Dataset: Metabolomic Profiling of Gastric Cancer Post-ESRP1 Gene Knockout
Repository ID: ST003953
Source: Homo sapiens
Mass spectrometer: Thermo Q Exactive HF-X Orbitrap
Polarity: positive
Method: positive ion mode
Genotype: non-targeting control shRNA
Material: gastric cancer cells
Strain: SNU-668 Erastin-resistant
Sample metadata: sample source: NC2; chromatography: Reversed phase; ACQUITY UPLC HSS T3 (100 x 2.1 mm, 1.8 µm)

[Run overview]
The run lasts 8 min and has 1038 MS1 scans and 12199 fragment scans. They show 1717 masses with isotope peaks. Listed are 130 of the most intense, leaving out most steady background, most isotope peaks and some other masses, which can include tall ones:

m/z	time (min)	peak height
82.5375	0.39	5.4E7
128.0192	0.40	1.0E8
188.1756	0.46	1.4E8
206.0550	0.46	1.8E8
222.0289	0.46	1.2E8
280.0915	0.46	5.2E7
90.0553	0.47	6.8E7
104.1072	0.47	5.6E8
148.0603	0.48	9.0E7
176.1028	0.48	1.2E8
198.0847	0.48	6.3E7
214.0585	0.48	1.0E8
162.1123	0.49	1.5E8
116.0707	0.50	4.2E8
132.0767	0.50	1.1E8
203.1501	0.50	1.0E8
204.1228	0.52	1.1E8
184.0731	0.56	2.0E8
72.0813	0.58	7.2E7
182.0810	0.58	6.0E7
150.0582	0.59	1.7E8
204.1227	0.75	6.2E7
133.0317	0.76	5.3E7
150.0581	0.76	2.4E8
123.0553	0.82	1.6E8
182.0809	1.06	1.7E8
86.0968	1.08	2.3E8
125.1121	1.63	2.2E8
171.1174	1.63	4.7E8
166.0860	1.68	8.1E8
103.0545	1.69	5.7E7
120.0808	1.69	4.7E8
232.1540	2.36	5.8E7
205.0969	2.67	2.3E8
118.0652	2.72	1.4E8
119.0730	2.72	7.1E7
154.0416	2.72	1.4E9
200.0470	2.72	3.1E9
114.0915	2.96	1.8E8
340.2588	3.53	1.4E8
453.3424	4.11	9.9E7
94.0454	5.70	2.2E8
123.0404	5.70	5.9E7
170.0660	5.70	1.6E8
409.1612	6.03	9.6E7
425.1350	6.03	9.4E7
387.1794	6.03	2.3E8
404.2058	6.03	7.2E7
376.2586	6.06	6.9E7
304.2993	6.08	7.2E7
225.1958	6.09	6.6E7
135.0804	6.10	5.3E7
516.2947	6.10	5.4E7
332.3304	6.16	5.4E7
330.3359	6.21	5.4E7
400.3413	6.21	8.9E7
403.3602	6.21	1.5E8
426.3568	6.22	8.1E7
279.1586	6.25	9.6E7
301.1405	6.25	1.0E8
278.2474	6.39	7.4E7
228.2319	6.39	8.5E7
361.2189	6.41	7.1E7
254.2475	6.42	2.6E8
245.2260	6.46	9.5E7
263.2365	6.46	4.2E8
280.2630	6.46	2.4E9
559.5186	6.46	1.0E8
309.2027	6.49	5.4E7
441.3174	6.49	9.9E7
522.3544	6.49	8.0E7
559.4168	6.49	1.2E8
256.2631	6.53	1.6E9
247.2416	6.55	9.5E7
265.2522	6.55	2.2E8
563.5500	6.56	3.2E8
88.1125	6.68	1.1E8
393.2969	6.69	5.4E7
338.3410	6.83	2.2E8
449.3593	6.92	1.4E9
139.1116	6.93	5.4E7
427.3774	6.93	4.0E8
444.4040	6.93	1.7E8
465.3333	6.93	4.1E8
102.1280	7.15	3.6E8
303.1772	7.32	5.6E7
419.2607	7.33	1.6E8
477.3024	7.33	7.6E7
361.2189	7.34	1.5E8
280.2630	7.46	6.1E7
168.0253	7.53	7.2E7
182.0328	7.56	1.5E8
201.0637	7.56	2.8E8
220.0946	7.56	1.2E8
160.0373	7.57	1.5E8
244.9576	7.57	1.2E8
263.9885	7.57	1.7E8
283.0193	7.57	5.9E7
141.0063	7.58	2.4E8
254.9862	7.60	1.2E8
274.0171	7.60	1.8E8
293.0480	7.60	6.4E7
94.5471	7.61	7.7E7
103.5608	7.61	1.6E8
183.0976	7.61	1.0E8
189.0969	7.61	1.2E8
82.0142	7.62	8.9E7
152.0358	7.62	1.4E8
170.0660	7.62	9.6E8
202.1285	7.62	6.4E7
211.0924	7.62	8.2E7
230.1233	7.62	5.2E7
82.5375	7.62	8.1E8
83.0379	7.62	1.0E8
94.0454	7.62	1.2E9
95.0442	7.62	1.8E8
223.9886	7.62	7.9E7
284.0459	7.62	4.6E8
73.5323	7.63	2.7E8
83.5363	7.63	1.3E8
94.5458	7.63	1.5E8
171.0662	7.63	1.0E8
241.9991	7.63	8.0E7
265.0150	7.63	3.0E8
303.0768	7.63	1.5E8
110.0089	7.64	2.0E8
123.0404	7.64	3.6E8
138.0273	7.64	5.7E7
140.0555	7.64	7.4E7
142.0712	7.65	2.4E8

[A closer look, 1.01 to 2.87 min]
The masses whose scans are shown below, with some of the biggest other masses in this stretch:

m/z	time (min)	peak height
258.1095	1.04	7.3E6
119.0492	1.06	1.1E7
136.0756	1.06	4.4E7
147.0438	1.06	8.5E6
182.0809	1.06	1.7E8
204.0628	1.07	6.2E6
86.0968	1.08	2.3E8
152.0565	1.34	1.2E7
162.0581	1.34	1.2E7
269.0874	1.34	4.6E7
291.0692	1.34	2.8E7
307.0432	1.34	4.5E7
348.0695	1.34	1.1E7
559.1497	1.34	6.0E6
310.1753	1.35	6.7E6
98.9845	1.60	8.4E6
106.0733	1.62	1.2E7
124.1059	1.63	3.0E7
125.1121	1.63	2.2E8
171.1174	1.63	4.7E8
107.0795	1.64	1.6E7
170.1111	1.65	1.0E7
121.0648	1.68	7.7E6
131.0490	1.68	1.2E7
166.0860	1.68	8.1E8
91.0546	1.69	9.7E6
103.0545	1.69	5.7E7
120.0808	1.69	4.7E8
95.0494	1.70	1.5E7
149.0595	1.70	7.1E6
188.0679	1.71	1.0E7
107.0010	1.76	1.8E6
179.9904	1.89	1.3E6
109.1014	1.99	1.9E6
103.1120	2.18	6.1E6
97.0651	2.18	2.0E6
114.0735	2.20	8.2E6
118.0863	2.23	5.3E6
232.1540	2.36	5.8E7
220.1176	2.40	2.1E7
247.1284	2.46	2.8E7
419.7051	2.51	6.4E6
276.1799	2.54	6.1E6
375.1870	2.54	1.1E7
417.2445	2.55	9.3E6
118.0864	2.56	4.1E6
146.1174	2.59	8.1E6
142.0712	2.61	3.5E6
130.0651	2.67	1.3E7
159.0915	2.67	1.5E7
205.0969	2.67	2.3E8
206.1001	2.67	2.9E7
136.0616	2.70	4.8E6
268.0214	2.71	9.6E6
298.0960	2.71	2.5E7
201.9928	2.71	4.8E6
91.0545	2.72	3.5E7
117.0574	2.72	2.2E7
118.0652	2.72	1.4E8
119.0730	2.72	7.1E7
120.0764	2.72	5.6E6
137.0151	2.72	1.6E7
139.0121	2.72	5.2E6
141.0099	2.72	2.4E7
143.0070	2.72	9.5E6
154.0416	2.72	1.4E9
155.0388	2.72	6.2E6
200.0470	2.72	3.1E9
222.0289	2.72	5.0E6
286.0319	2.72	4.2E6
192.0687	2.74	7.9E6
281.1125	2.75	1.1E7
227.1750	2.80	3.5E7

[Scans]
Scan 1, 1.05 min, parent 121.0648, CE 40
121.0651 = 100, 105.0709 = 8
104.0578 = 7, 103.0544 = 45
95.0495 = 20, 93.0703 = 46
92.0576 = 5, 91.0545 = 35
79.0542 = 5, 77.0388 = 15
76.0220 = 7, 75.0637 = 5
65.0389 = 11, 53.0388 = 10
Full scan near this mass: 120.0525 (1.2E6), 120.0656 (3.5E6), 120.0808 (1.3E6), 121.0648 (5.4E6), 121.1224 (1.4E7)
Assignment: Composition C8H9O+; not identified further. Confidence 1.00. Class: Benzene and substituted derivatives.
Annotated peaks:
  53.0388 C4H5+ loss of C4H4O
  65.0389 C5H5+ loss of C3H4O
  77.0388 C6H5+ loss of C2H4O
  79.0542 C6H7+ loss of C2H2O
  91.0545 C7H7+ loss of CH2O
  93.0703 C7H9+ loss of CO
  95.0495 C6H7O+ loss of C2H2
  103.0544 C8H7+ loss of H2O
  121.0651 precursor

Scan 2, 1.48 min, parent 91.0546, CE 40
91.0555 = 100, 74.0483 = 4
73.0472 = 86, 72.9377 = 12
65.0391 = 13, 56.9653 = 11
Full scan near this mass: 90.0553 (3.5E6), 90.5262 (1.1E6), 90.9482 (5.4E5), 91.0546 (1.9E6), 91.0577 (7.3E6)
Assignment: Reads as siloxane background ion. Confidence 0.95. The spectrum may be mixed.

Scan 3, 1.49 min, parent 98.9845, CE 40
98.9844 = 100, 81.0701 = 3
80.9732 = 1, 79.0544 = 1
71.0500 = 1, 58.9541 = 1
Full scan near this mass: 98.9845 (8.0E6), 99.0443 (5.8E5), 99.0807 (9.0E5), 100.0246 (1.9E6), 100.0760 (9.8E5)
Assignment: Neutral losses: H2O to 80.9732. No formula scored well. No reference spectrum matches.

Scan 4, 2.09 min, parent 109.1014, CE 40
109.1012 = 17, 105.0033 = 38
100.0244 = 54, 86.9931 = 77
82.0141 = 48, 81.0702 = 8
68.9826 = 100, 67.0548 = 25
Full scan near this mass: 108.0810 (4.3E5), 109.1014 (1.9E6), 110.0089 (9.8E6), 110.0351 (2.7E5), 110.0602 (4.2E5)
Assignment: Best ion formula, uncertain: C8H13+. The call may need more than this one scan. Some main peaks are unassigned, so the spectrum may be mixed.

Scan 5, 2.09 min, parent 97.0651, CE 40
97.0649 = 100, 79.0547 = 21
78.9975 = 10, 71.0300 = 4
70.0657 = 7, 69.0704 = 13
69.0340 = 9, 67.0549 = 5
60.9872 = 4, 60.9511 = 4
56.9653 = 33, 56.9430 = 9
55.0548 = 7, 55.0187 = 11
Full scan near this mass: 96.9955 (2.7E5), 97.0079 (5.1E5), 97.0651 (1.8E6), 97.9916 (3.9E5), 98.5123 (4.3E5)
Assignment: Neutral losses: H2O to 79.0547, CO to 69.0704, C2H4 to 69.0340, C3H6 to 55.0187. Small ions: 79.0547 C6H7+, 69.0704 C5H9+, 69.0340 C4H5O+, 55.0548 C4H7+. No formula scored well. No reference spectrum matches.

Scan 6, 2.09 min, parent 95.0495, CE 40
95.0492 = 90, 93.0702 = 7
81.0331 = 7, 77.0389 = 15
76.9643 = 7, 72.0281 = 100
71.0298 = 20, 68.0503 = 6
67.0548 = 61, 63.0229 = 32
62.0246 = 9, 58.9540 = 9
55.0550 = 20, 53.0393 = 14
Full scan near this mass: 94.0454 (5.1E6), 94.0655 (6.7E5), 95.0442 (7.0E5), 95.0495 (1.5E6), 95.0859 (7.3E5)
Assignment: Neutral losses: CO to 67.0548, CH4O to 63.0229. Small ions: 81.0331 C5H5O+, 77.0389 C6H5+, 67.0548 C5H7+, 63.0229 C5H3+. No formula scored well. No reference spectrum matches. The spectrum may be mixed.

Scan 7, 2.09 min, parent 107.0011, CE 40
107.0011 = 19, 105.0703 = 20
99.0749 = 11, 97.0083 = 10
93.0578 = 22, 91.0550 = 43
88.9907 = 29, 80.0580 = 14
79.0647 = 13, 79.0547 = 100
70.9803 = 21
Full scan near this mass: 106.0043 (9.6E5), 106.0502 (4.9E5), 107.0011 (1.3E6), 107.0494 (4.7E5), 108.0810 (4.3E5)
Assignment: No formula scored well. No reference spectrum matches. The spectrum may be mixed.

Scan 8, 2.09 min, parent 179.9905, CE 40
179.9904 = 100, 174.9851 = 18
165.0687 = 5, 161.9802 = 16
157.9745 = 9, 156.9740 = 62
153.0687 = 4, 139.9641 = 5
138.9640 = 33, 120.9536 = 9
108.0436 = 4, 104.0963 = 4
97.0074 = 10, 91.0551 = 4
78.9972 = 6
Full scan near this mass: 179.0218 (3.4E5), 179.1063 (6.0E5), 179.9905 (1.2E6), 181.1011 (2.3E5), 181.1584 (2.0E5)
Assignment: Reads as inorganic or metal-containing ion. Confidence 0.80.

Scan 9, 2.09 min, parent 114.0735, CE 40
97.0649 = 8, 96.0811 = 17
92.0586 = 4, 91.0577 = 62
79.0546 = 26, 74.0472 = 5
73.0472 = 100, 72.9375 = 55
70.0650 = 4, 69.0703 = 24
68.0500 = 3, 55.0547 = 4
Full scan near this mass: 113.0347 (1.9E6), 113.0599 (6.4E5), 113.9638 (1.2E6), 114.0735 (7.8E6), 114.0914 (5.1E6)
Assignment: No formula scored well. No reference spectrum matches.

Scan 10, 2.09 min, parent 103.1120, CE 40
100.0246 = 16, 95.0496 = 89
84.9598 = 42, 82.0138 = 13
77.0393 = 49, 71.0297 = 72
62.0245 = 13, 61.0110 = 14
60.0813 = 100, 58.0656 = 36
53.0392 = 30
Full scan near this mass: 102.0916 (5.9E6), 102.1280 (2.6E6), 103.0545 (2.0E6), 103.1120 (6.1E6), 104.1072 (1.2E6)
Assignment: Small ions: 60.0813 C3H10N+, 58.0656 C3H8N+. No formula scored well. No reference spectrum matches.

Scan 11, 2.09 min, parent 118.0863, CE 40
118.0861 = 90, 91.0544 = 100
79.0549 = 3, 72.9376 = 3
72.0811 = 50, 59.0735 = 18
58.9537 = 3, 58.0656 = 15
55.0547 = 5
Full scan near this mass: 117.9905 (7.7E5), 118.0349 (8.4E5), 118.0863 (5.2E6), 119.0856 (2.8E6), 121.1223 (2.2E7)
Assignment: Composition C5H12NO2+; not identified further.

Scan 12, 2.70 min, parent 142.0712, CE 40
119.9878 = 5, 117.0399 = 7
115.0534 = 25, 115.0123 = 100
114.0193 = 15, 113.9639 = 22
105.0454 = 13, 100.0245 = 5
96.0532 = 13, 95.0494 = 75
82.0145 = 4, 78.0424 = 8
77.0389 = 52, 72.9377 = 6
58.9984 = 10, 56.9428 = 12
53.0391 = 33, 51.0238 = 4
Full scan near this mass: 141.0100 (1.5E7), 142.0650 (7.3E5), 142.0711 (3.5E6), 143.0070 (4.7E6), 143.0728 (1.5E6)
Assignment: Reads as inorganic or metal-containing ion. This scan alone may not settle the call. Confidence 0.78.

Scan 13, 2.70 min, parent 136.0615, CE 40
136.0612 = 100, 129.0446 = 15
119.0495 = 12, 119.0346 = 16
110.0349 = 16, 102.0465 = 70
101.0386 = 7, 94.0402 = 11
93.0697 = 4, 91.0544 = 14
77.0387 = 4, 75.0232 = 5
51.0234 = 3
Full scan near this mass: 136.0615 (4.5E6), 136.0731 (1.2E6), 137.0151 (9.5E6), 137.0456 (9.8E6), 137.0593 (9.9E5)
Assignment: Composition C5H6N5+; not identified further.

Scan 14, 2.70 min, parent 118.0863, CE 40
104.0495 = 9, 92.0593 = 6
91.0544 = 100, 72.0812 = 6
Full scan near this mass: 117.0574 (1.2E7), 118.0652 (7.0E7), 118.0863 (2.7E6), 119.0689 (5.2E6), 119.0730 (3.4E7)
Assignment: Best ion formula, uncertain: C5H12NO2+. The spectrum may be mixed.

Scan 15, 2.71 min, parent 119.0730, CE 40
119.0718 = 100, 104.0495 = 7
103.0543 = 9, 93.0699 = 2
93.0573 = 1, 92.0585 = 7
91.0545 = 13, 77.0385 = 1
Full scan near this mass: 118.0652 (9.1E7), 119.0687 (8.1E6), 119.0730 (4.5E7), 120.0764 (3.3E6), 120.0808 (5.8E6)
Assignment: Small ions: 104.0495 C7H6N+, 103.0543 C8H7+, 91.0545 C7H7+. Possible markers: 91.0545 (benzyl or tropylium). No formula scored well. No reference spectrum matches.

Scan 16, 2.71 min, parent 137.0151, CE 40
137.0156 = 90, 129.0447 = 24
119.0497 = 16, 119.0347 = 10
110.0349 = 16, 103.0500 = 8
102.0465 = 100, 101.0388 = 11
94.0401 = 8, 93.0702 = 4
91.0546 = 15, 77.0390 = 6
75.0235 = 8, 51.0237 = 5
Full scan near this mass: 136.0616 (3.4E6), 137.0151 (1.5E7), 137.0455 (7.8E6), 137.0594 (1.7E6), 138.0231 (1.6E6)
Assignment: Best ion formula, uncertain: C8H6Cl+. Confidence 0.50.
Annotated peaks:
  51.0237 C4H3+ loss of C4H3Cl
  77.0390 C6H5+ loss of C2HCl
  101.0388 C8H5+ loss of HCl
  102.0465 C8H6+•
  137.0156 precursor

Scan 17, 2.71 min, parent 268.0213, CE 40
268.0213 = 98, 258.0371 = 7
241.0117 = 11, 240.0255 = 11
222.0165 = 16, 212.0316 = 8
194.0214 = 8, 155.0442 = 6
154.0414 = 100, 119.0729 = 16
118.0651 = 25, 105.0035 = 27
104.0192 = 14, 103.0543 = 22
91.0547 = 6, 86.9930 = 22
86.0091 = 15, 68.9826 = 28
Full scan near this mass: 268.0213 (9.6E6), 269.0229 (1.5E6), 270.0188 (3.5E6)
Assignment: Neutral losses: HCN to 241.0117, CH2O2 to 222.0165. No formula scored well. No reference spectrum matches.

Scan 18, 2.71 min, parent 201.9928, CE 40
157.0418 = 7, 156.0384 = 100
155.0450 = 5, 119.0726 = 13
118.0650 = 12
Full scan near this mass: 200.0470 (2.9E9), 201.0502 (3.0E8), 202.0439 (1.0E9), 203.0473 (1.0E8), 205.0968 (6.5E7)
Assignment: No formula scored well. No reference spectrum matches. The spectrum may be mixed.

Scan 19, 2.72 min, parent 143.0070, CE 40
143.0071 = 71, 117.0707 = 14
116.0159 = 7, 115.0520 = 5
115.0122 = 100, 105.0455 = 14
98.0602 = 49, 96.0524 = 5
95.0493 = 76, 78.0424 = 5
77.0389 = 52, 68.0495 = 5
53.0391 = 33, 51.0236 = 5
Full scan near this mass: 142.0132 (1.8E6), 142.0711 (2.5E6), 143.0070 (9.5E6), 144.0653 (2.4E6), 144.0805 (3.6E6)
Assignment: Best ion formula, uncertain: C7H6ClO+. What was isolated is the M+2 isotope of that ion.

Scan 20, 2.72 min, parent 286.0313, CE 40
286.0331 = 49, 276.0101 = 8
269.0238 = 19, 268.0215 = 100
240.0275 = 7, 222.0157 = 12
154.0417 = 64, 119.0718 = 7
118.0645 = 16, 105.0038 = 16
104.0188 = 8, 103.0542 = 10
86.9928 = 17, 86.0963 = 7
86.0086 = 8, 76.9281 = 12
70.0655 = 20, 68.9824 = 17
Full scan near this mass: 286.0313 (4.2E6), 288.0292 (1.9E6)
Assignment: Neutral losses: H2O to 268.0215, CH2O2 + H2O to 222.0157. Ranked ion formulas (unconfirmed): C7H13NO9P+ 0.67; C12H9NNaO6+ 0.33. The first would be C7H12NO9P as [M+H]+. Assuming C7H13NO9P+: assigned ions: 268.0215 C7H11NO8P+, 240.0275 C6H11NO7P+, 222.0157 C6H9NO6P+, 86.0963 C5H12N+, 70.0655 C4H8N+. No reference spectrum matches.

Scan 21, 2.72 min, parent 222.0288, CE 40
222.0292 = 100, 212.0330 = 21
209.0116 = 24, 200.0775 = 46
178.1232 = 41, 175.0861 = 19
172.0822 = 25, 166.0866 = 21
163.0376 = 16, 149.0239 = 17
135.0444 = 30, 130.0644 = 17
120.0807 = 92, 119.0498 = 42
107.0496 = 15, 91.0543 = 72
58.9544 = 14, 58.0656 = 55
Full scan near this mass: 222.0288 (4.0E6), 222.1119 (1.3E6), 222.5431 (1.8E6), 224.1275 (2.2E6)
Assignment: Likely Fenclonine, NC(Cc1ccc(Cl)cc1)C(=O)O (C9H10ClNO2, [M+Na]+). Confidence 0.81. Class: Carboxylic acids and derivatives. This ion alone may not settle the call.
Annotated peaks:
  58.0656 C3H8N+ loss of C6H2ClNaO2
  91.0543 C7H7+ benzyl/tropylium
  107.0496 C7H7O+ loss of C2H3ClNNaO
  119.0498 C8H7O+ loss of CH3ClNNaO
  120.0807 C8H10N+ phenylalanine immonium
  130.0644 C9H8N+
  135.0444 C8H7O2+ loss of CH3ClNNa
  222.0292 precursor

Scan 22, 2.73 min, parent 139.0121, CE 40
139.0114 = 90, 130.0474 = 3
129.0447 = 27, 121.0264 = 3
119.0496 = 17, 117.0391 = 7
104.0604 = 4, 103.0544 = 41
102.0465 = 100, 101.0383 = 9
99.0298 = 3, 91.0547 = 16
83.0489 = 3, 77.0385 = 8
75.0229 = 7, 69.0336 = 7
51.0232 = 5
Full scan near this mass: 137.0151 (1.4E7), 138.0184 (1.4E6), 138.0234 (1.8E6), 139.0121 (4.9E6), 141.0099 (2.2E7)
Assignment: No formula scored well. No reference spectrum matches.

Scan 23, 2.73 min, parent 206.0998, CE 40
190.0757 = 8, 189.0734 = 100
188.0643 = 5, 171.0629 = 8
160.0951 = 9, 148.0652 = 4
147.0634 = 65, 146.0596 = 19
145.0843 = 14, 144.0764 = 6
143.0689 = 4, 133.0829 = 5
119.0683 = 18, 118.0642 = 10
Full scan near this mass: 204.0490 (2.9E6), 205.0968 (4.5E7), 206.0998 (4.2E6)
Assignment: Composition C11H13N2O2+; not identified further. What was isolated is the M+1 isotope of that ion.

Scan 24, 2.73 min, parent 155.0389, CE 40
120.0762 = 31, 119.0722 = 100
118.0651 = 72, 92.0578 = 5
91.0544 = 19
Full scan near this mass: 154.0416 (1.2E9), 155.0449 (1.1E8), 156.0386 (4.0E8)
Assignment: Small ions: 91.0544 C7H7+. Possible markers: 91.0544 (benzyl or tropylium). No formula scored well. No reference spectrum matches. The spectrum may be mixed.

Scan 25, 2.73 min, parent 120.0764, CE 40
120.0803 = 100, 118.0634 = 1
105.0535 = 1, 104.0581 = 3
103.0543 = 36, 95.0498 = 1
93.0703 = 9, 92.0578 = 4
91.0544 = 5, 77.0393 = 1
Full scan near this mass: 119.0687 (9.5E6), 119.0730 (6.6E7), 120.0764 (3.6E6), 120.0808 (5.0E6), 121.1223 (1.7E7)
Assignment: No formula scored well. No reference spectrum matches. The spectrum may be mixed.

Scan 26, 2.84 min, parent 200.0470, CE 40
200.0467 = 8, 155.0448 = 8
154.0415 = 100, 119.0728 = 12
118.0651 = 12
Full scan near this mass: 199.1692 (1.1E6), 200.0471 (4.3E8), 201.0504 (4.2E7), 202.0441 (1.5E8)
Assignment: Appears at about the same time as scan 21, and together they fit one molecule, C9H10ClNO2, as [M+Na]+ there and [M+H]+ here. Level 2: Fenclonine | C9H10ClNO2 | [M+H]+ | NC(Cc1ccc(Cl)cc1)C(=O)O.
Annotated peaks:
  118.0651 C8H8N+ loss of CH3ClO2
  119.0728 C8H9N+•
  154.0415 C8H9ClN+ loss of CH2O2
  200.0467 precursor

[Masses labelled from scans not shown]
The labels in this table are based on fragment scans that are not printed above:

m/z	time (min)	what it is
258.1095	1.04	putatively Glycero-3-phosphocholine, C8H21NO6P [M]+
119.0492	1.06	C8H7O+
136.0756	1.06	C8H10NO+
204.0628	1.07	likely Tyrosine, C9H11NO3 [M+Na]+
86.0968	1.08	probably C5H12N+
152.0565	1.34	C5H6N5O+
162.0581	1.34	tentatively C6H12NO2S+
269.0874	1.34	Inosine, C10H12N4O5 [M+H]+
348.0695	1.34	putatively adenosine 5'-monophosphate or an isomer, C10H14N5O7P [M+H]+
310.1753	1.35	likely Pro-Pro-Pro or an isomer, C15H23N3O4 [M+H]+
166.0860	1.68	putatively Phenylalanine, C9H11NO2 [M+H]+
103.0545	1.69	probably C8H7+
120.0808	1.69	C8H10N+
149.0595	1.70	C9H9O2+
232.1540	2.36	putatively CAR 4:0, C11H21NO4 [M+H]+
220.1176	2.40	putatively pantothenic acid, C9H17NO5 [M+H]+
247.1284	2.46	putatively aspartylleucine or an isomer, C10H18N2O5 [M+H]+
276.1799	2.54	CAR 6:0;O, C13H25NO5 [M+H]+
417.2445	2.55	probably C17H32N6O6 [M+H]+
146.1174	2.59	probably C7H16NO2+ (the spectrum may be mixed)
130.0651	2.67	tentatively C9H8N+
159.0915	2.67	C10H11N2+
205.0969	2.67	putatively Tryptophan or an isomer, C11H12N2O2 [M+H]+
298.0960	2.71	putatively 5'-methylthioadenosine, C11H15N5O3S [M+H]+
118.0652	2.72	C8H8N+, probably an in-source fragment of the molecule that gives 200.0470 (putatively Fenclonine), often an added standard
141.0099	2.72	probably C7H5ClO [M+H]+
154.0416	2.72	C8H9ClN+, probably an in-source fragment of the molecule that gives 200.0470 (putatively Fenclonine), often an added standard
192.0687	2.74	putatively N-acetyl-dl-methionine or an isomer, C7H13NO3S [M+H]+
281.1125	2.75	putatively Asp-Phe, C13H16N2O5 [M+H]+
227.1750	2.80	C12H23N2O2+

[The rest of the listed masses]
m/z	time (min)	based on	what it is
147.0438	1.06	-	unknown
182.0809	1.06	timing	probably [M+H]+ of the molecule that gives 204.0628 (likely Tyrosine)
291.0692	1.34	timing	probably [M+Na]+ of the molecule that gives 269.0874 (Inosine)
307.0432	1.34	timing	probably [M+K]+ of the molecule that gives 269.0874 (Inosine)
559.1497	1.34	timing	probably [2M+Na]+ of the molecule that gives 269.0874 (Inosine)
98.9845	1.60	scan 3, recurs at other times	unknown (perhaps background, or a peak's tail)
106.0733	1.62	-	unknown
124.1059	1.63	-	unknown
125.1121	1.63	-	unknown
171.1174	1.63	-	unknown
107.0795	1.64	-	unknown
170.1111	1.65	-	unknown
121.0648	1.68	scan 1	C8H9O+
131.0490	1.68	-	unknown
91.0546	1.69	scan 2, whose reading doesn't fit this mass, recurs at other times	unknown (perhaps background, or a peak's tail)
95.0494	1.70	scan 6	unknown
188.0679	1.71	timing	probably [M+Na]+ of the molecule that gives 166.0860 (putatively Phenylalanine)
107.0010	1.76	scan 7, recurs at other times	unknown (perhaps background, or a peak's tail)
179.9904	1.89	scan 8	probably an inorganic or metal-containing ion
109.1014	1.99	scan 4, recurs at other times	tentatively C8H13+ (the spectrum may be mixed) (perhaps background, or a peak's tail)
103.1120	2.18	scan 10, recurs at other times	unknown (perhaps background, or a peak's tail)
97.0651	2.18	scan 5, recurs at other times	unknown (perhaps background, or a peak's tail)
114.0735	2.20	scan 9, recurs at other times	unknown (perhaps background, or a peak's tail)
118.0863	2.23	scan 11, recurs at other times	probably C5H12NO2+ (perhaps background, or a peak's tail)
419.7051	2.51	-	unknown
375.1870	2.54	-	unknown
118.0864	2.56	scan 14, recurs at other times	tentatively C5H12NO2+ (the spectrum may be mixed) (perhaps background, or a peak's tail)
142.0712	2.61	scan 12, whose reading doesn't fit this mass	unknown
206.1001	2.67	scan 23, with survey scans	probably an isotope peak of 205.0969
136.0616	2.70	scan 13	probably C5H6N5+
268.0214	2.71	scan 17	unknown
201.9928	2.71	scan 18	unknown
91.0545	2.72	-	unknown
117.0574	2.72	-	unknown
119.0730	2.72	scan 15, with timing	probably an in-source fragment of the molecule that gives 200.0470 (putatively Fenclonine), often an added standard
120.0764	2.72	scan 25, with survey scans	probably an isotope peak of 119.0730
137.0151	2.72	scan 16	tentatively C8H6Cl+
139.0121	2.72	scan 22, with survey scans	probably an isotope peak of 137.0151
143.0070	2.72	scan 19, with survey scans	probably an isotope peak of 141.0099
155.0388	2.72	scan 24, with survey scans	probably an isotope peak of 154.0416
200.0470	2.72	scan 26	putatively Fenclonine, C9H10ClNO2 [M+H]+, often an added standard
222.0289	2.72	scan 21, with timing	probably [M+Na]+ of the molecule that gives 200.0470 (putatively Fenclonine), often an added standard
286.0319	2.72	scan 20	unknown

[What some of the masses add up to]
- At 1.07 min, 2 masses probably come from one molecule, likely Tyrosine (C9H11NO3): 204.0628 [M+Na]+ and 182.0809 [M+H]+.
- At 1.34 min, 4 masses probably come from one molecule, Inosine (C10H12N4O5): 269.0874 [M+H]+, 291.0692 [M+Na]+, 307.0432 [M+K]+ and 559.1497 [2M+Na]+.
- At 1.68 min, 2 masses probably come from one molecule, putatively Phenylalanine (C9H11NO2): 166.0860 [M+H]+ and 188.0679 [M+Na]+.
- At 2.72 min, 5 masses probably come from one molecule, putatively Fenclonine (C9H10ClNO2), often an added standard: 200.0470 [M+H]+, 222.0289 [M+Na]+, 118.0652 fragment, 119.0730 fragment and 154.0416 fragment.